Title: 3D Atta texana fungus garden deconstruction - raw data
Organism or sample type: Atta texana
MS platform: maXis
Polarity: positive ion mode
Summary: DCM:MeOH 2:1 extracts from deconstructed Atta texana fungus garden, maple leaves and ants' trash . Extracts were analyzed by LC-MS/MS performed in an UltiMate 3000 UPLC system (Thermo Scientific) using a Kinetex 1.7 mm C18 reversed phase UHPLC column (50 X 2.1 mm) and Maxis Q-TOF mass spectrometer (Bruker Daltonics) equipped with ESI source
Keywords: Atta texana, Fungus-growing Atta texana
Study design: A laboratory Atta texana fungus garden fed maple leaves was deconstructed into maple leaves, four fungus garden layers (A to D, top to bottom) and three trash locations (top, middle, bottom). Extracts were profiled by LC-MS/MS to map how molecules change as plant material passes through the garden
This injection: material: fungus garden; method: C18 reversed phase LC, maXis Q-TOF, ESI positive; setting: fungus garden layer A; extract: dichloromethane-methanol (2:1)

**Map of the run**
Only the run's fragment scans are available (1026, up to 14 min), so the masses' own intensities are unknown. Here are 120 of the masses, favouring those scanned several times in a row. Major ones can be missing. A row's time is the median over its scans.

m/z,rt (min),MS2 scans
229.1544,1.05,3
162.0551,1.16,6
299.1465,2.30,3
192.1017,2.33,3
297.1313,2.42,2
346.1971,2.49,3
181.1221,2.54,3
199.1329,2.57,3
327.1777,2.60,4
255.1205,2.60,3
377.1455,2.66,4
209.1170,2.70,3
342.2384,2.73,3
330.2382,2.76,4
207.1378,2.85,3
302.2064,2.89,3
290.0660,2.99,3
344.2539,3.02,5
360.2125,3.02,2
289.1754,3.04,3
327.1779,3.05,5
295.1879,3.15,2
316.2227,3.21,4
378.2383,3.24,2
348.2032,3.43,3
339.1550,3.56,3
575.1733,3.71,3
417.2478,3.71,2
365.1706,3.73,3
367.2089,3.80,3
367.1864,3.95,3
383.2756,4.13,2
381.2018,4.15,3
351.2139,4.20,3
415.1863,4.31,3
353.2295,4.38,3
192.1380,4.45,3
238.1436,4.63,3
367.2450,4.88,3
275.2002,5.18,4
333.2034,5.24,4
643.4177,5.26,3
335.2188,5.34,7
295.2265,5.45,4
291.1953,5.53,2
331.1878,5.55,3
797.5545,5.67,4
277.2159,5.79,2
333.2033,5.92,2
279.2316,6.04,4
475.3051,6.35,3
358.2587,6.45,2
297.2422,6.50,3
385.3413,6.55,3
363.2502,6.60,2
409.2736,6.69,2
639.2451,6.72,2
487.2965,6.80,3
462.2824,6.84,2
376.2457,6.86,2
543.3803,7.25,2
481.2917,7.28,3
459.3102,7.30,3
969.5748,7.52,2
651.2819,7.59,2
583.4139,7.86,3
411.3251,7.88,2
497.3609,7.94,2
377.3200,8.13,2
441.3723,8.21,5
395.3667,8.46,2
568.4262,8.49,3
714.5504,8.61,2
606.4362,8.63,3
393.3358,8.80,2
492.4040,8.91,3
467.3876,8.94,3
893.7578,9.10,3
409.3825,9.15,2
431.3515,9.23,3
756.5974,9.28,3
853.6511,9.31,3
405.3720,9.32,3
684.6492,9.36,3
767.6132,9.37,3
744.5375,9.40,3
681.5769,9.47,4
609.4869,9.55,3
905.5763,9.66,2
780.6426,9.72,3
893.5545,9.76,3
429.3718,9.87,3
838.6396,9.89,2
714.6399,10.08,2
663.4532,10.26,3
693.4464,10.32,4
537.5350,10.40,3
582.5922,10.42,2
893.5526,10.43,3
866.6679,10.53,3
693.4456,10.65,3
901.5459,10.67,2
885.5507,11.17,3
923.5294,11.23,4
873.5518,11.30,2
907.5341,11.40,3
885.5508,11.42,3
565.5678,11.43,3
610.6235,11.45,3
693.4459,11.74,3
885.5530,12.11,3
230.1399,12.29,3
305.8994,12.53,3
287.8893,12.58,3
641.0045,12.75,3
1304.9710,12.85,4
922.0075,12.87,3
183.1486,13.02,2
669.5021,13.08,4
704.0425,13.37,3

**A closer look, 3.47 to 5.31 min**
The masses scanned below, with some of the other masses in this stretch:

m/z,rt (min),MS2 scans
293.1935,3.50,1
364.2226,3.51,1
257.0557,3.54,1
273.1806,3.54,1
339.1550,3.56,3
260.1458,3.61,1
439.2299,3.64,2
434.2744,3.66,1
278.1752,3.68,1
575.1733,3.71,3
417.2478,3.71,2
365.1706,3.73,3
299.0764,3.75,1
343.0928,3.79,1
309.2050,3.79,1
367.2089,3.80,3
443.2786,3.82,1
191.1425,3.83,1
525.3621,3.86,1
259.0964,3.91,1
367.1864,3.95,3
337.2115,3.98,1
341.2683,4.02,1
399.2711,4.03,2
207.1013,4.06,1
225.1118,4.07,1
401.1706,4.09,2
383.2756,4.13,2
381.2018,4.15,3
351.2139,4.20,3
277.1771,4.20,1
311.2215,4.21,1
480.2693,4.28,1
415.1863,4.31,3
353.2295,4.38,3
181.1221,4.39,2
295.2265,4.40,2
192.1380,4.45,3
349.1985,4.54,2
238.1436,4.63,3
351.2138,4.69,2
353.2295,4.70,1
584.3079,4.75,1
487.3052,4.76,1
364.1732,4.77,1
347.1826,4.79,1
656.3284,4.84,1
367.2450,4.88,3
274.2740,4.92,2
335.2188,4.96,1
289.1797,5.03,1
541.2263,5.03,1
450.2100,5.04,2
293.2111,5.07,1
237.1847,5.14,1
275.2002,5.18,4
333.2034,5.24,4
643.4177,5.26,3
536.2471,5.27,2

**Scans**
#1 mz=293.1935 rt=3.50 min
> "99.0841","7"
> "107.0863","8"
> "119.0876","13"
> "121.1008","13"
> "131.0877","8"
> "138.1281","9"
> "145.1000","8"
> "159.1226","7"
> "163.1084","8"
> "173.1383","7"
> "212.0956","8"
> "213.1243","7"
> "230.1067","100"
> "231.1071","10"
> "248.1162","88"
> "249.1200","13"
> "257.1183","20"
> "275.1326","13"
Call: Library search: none. Formula: undetermined. By mass alone: 138.1281 C9H16N+, 121.1008 C9H13+, 107.0863 C8H11+.

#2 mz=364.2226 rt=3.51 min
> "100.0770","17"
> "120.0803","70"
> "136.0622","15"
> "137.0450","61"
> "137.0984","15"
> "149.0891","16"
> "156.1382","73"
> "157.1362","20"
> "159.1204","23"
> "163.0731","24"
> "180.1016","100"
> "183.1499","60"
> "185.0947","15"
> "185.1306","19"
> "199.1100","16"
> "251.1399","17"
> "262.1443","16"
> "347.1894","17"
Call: C19H30N3O4+; most likely C19H29N3O4 as [M+H]+. No structure assigned. Estimated probability 0.73.
Annotated peaks:
  120.0803: C8H10N+
  136.0622: C7H8N2O+•
  156.1382: C9H18NO+
  163.0731: C8H9N3O+•
  180.1016: C10H14NO2+
  183.1499: C10H19N2O+
  185.0947: C11H11N3+•
  199.1100: C12H13N3+•
  251.1399: C13H19N2O3+
  262.1443: C15H20NO3+

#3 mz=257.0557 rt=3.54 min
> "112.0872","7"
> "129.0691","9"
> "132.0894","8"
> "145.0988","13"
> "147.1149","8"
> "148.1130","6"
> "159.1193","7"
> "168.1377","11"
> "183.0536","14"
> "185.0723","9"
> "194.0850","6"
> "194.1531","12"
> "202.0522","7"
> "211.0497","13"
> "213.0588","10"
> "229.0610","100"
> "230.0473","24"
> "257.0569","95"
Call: Best ion formula, uncertain: C13H9N2O4+. Estimated probability 0.87.
Annotated peaks:
  129.0691: C10H9+
  211.0497: C12H7N2O2+ (CH2O2 lost)
  229.0610: C12H9N2O3+ (CO lost)
  257.0569: C13H9N2O4+ precursor

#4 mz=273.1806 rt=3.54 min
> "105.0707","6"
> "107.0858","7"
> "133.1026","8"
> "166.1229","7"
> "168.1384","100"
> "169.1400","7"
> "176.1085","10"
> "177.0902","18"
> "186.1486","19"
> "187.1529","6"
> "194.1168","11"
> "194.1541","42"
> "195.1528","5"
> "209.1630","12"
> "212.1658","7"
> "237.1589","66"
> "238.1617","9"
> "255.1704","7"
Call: Best ion formula, uncertain: C13H25N2O4+. Estimated probability 0.77.
Annotated peaks:
  105.0707: C8H9+
  107.0858: C8H11+
  166.1229: C10H16NO+
  168.1384: C10H18NO+
  177.0902: C11H13O2+
  186.1486: C10H20NO2+ (C3H5NO2 lost)
  194.1168: C11H16NO2+
  194.1541: C12H20NO+ (CH5NO3 lost)
  237.1589: C13H21N2O2+ (2 H2O lost)
  255.1704: C13H23N2O3+ (H2O lost)

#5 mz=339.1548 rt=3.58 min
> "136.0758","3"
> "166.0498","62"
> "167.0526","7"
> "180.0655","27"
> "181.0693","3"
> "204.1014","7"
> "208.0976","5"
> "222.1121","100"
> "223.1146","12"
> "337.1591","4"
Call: C16H23N2O6+; most likely C16H22N2O6 as [M+H]+. No structure assigned. Estimated probability 0.75.
Ranked candidates for C16H22N2O6 [M+H]+:
  CC(C)CC(Nc1cc(C(=O)O)ccc1O)C(=O)NC(C)C(=O)O (in silico) 0.15
  something else 0.85
Annotated peaks:
  166.0498: C8H8NO3+
  180.0655: C9H10NO3+
  204.1014: C12H14NO2+
  208.0976: C11H14NO3+
  222.1121: C12H16NO3+

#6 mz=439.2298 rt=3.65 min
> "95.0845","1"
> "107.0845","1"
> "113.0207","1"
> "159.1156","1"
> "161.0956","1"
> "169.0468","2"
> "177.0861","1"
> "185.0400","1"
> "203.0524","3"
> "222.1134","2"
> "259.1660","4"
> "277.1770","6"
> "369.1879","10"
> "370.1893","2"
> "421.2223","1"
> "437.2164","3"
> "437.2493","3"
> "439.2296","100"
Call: Composition C21H36NaO8+; not identified further. Estimated probability 0.96.
Annotated peaks:
  95.0845: C7H11+
  107.0845: C8H11+
  113.0207: C3H6NaO3+
  161.0956: C11H13O+
  169.0468: C6H10NaO4+
  203.0524: C6H12NaO6+
  259.1660: C15H24NaO2+
  277.1770: C15H26NaO3+
  369.1879: C17H30NaO7+ (C4H6O lost)
  439.2296: C21H36NaO8+ precursor

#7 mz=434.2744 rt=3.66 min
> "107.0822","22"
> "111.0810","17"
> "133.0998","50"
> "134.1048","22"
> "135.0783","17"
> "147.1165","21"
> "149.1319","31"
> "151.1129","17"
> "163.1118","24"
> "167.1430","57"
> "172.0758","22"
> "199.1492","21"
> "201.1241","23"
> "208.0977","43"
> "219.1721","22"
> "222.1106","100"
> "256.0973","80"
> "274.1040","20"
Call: Best ion formula, uncertain: C21H40NO8+.

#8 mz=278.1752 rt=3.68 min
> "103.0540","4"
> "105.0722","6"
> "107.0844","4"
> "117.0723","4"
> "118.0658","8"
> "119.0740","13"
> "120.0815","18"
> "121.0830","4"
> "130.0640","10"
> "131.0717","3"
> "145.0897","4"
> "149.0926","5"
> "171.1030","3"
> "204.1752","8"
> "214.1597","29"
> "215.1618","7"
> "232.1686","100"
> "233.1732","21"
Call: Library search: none. Candidate ion formulas, none certain: C16H24NO3+, score 0.92. If right, neutral C16H23NO3, [M+H]+. Assuming C16H24NO3+: peaks explained: 232.1686 C15H22NO+, 214.1597 C15H20N+, 204.1752 C14H22N+, 120.0815 C8H10N+, 118.0658 C8H8N+, 103.0540 C8H7+. Mass differences fit CH2O2 + H2O to 214.1597.

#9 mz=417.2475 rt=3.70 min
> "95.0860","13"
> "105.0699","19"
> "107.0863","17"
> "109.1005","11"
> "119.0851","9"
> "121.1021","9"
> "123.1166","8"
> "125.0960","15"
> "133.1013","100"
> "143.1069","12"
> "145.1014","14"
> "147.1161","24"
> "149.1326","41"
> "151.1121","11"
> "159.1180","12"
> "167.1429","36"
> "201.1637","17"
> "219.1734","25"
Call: C21H37O8+; most likely C21H36O8 as [M+H]+. No structure assigned. Estimated probability 0.84.
Annotated peaks:
  95.0860: C7H11+
  105.0699: C8H9+
  107.0863: C8H11+
  109.1005: C8H13+
  119.0851: C9H11+
  123.1166: C9H15+
  125.0960: C8H13O+
  143.1069: C8H15O2+
  145.1014: C11H13+
  147.1161: C11H15+
  149.1326: C11H17+
  151.1121: C10H15O+
  167.1429: C11H19O+
  201.1637: C15H21+
  219.1734: C15H23O+

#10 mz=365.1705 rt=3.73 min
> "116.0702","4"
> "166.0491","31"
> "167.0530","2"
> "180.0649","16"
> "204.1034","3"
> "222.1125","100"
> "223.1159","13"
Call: C18H25N2O6+; most likely C18H24N2O6 as [M+H]+. No structure assigned. Estimated probability 0.77. Class: Carboxylic acids and derivatives.
Annotated peaks:
  166.0491: C8H8NO3+
  180.0649: C9H10NO3+
  222.1125: C12H16NO3+

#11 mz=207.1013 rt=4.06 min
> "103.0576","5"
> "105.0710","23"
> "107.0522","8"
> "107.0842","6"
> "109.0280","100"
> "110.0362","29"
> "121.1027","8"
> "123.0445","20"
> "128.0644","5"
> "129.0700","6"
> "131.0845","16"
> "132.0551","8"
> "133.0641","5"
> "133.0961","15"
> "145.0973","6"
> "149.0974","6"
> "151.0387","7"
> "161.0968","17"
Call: Composition C12H15O3+; not identified further. Estimated probability 0.99.
Annotated peaks:
  109.0280: C6H5O2+ (C6H10O lost)
  110.0362: C6H6O2+•
  123.0445: C7H7O2+ (C5H8O lost)
  129.0700: C10H9+ (C2H6O3 lost)
  131.0845: C10H11+ (C2H4O3 lost)
  133.0641: C9H9O+ (C3H6O2 lost)
  151.0387: C8H7O3+ (C4H8 lost)
  161.0968: C11H13O+ (CH2O2 lost)

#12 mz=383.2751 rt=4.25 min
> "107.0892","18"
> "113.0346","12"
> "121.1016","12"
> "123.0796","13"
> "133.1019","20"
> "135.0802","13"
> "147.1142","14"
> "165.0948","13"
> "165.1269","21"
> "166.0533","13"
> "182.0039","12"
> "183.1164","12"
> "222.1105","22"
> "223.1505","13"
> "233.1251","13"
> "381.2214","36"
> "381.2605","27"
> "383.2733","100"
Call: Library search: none. Formula: undetermined. By mass alone: 121.1016 C9H13+, 113.0346 C4H5N2O2+.

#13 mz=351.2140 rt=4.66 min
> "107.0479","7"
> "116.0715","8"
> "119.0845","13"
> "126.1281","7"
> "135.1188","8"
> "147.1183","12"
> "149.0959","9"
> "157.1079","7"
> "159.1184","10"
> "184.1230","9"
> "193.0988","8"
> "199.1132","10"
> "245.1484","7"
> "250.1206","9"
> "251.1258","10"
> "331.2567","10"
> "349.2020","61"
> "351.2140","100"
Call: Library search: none. Formula: undetermined. By mass alone: 157.1079 C6H13N4O+, 149.0959 C10H13O+, 126.1281 C8H16N+.

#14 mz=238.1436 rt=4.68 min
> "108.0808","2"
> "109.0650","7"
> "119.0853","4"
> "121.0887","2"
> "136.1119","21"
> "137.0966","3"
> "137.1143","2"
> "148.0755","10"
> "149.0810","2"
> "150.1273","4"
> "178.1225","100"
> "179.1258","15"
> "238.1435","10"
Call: C13H20NO3+; most likely C13H19NO3 as [M+H]+. No structure assigned. Estimated probability 0.89.
Annotated peaks:
  109.0650: C7H9O+
  136.1119: C9H14N+
  148.0755: C9H10NO+ (C4H10O2 lost)
  178.1225: C11H16NO+ (C2H4O2 lost)
  238.1435: C13H20NO3+ precursor

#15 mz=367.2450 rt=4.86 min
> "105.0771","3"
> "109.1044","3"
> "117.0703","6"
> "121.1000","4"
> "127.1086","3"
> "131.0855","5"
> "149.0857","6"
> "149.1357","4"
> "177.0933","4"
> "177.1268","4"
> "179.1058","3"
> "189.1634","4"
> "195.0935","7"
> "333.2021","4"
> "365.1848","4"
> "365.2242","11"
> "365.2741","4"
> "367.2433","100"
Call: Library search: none. Formula: undetermined. By mass alone: 131.0855 C10H11+, 117.0703 C9H9+.

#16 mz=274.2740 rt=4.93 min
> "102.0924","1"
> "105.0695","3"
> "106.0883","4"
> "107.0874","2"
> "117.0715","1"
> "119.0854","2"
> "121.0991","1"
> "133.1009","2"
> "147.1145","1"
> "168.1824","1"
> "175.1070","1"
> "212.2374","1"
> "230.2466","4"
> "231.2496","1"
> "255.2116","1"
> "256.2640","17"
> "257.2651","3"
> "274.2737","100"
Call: C16H36NO2+; most likely C16H35NO2 as [M+H]+. No structure assigned. Estimated probability 0.83.
Ranked candidates:
  Palmitic acid, CCCCCCCCCCCCCCCC(=O)O as [M+NH4]+ 0.08
  Lauryldiethanolamine, CCCCCCCCCCCCN(CCO)CCO as [M+H]+ 0.05
  something else 0.87
Annotated peaks:
  212.2374: C14H30N+ (C2H6O2 lost)
  230.2466: C14H32NO+ (C2H4O lost)
  256.2640: C16H34NO+ (H2O lost)
  274.2737: C16H36NO2+ precursor

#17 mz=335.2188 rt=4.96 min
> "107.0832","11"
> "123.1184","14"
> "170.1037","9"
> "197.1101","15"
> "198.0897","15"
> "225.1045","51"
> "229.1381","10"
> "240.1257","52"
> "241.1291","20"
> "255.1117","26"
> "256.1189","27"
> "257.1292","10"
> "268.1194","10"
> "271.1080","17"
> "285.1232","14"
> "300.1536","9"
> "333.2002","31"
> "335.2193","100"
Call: Best ion formula, uncertain: C18H32NaO4+. This spectrum alone may not be enough to confirm it. Much of the strong signal is not assigned to this ion.

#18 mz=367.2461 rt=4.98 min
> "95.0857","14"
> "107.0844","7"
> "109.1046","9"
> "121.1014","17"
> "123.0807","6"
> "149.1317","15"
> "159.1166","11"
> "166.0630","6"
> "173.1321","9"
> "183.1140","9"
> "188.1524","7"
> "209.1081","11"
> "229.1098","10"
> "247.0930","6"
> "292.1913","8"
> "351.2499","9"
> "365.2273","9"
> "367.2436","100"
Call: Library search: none. Formula: undetermined. By mass alone: 173.1321 C13H17+, 159.1166 C12H15+, 149.1317 C11H17+, 123.0807 C8H11O+, 121.1014 C9H13+, 95.0857 C7H11+.

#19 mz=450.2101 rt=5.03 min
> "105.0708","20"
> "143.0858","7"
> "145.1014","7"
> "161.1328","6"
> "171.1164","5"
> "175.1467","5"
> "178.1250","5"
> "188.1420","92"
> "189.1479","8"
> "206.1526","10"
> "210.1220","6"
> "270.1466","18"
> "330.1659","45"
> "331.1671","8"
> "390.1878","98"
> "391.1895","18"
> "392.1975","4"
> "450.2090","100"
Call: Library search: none. Formula: undetermined. Mass differences fit C2H4O2 to 390.1878, C6H12O6 to 270.1466. By mass alone: 161.1328 C12H17+, 145.1014 C11H13+, 143.0858 C11H11+.

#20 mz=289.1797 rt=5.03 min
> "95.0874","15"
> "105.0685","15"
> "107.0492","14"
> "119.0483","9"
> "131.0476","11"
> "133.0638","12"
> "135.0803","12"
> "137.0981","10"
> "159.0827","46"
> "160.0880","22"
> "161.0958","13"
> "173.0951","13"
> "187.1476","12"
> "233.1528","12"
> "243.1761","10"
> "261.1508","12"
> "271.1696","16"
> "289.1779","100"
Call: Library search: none. Formula: undetermined. Mass differences fit H2O to 271.1696. By mass alone: 135.0803 C9H11O+, 107.0492 C7H7O+.

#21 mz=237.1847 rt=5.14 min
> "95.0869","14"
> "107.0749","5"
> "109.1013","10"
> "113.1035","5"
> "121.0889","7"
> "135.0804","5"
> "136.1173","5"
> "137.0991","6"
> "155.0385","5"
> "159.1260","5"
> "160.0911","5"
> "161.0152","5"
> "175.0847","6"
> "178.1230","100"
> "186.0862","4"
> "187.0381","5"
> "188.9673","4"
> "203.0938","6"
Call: Best ion formula, uncertain: C15H25O2+. Much of the strong signal is not assigned to this ion.

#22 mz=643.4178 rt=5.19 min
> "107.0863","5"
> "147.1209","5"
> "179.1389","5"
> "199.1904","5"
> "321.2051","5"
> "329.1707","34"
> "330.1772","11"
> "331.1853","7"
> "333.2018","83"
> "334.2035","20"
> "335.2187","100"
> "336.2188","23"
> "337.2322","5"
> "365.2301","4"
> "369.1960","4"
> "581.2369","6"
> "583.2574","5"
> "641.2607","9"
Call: Best ion formula, uncertain: C36H60NaO8+. Estimated probability 0.74.
Annotated peaks:
  107.0863: C8H11+
  321.2051: C19H29O4+
  329.1707: C18H26NaO4+
  333.2018: C18H30NaO4+
  335.2187: C18H32NaO4+

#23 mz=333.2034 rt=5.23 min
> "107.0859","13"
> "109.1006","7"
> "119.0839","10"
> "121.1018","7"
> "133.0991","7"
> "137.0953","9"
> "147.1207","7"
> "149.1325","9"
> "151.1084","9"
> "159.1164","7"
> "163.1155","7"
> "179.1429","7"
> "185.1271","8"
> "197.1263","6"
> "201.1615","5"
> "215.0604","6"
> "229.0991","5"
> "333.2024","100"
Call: Best ion formula, uncertain: C18H30NaO4+. Estimated probability 0.85.
Annotated peaks:
  107.0859: C8H11+
  109.1006: C8H13+
  121.1018: C9H13+
  137.0953: C9H13O+
  149.1325: C11H17+
  151.1084: C8H16NaO+
  159.1164: C12H15+
  179.1429: C12H19O+
  333.2024: C18H30NaO4+ precursor

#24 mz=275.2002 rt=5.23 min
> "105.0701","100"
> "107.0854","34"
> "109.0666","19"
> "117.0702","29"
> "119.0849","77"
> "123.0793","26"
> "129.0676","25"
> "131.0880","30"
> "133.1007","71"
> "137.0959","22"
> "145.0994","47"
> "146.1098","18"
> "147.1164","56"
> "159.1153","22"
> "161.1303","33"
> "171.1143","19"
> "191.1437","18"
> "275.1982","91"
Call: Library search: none. Candidate ion formulas, none certain: C18H27O2+, score 0.58. Assuming C18H27O2+: assigned ions: 191.1437 C13H19O+, 147.1164 C11H15+, 137.0959 C9H13O+, 119.0849 C9H11+, 117.0702 C9H9+, 107.0854 C8H11+, 105.0701 C8H9+.

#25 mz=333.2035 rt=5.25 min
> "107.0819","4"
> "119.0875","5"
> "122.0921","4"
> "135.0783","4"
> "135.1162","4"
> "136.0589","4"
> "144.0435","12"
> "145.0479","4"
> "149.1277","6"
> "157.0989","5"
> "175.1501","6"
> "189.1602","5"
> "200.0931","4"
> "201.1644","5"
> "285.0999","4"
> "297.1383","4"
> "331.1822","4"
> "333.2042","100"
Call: Best ion formula, uncertain: C18H30NaO4+. This scan alone may not settle the call.

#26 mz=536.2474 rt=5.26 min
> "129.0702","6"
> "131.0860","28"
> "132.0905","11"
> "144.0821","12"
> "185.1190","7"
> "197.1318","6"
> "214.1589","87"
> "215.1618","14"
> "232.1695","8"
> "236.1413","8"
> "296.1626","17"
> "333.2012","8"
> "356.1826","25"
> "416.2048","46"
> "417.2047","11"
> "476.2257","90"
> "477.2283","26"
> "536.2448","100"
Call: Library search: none. Formula: undetermined. Mass differences fit C2H4O2 to 476.2257, C6H12O6 to 356.1826. By mass alone: 131.0860 C10H11+, 129.0702 C10H9+.

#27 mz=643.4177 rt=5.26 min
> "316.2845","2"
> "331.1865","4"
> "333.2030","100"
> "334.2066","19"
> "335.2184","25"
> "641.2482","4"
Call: Best ion formula, uncertain: C36H60NaO8+. This scan alone may not settle the call. Estimated probability 0.73.
Annotated peaks:
  331.1865: C18H28NaO4+
  333.2030: C18H30NaO4+
  335.2184: C18H32NaO4+

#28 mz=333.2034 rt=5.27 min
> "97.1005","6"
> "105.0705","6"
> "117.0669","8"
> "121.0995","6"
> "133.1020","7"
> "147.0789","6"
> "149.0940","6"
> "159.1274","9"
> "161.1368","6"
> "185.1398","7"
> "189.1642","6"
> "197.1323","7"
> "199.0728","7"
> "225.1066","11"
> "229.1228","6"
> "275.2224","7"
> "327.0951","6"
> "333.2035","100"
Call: Best ion formula, uncertain: C18H30NaO4+. This scan alone may not settle the call.

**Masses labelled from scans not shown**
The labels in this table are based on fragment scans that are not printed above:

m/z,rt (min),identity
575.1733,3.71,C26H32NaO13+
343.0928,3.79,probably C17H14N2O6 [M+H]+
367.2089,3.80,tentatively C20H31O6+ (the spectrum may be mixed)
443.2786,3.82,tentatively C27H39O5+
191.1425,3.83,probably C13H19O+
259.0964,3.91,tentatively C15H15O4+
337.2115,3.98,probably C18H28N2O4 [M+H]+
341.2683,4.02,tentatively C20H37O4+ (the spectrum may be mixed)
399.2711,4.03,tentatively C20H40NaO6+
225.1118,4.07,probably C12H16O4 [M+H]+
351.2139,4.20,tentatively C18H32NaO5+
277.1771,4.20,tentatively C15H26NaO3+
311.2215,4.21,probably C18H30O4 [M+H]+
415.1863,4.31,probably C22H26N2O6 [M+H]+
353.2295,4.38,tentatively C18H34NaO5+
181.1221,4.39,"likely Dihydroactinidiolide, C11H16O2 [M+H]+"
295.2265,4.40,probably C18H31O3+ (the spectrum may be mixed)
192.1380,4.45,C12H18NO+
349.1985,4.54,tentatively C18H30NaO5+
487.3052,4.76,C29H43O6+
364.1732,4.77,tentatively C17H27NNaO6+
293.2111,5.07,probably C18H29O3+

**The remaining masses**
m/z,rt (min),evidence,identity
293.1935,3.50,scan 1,unassigned
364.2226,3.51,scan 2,probably C19H29N3O4 [M+H]+
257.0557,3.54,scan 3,tentatively C13H9N2O4+
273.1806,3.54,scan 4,tentatively C13H25N2O4+
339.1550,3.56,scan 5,probably C16H22N2O6 [M+H]+
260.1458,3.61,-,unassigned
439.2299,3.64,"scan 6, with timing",probably [M+Na]+ of the molecule that gives 417.2478 (C21H36O8)
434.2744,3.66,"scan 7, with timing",probably [M+NH4]+ of the molecule that gives 417.2478 (C21H36O8)
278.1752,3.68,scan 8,unassigned
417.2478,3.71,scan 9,probably C21H36O8 [M+H]+
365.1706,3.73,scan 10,probably C18H24N2O6 [M+H]+
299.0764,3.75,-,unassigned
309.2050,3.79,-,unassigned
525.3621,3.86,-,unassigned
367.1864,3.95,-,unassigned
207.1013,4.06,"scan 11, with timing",probably [M+H-H2O]+ of the molecule that gives 225.1118 (C12H16O4)
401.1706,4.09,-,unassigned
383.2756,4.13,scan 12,unassigned
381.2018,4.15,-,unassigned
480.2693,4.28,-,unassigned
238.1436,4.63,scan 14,probably C13H19NO3 [M+H]+
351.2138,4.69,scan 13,unassigned
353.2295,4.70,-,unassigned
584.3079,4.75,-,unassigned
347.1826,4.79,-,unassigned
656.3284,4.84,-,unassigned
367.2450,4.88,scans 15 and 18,unassigned
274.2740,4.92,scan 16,probably C16H35NO2 [M+H]+
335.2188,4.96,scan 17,tentatively C18H32NaO4+ (the spectrum may be mixed)
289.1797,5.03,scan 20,unassigned
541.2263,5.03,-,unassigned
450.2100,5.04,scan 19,unassigned
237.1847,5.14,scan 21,tentatively C15H25O2+ (the spectrum may be mixed)
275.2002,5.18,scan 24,unassigned
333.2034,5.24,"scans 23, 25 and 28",tentatively C18H30NaO4+
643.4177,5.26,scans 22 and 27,tentatively C36H60NaO8+
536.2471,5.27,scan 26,unassigned

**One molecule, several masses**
- At 3.71 min, 3 masses probably come from one molecule, C21H36O8: 417.2478 [M+H]+, 439.2299 [M+Na]+ and 434.2744 [M+NH4]+.
- At 4.07 min, 2 masses probably come from one molecule, C12H16O4: 225.1118 [M+H]+ and 207.1013 [M+H-H2O]+.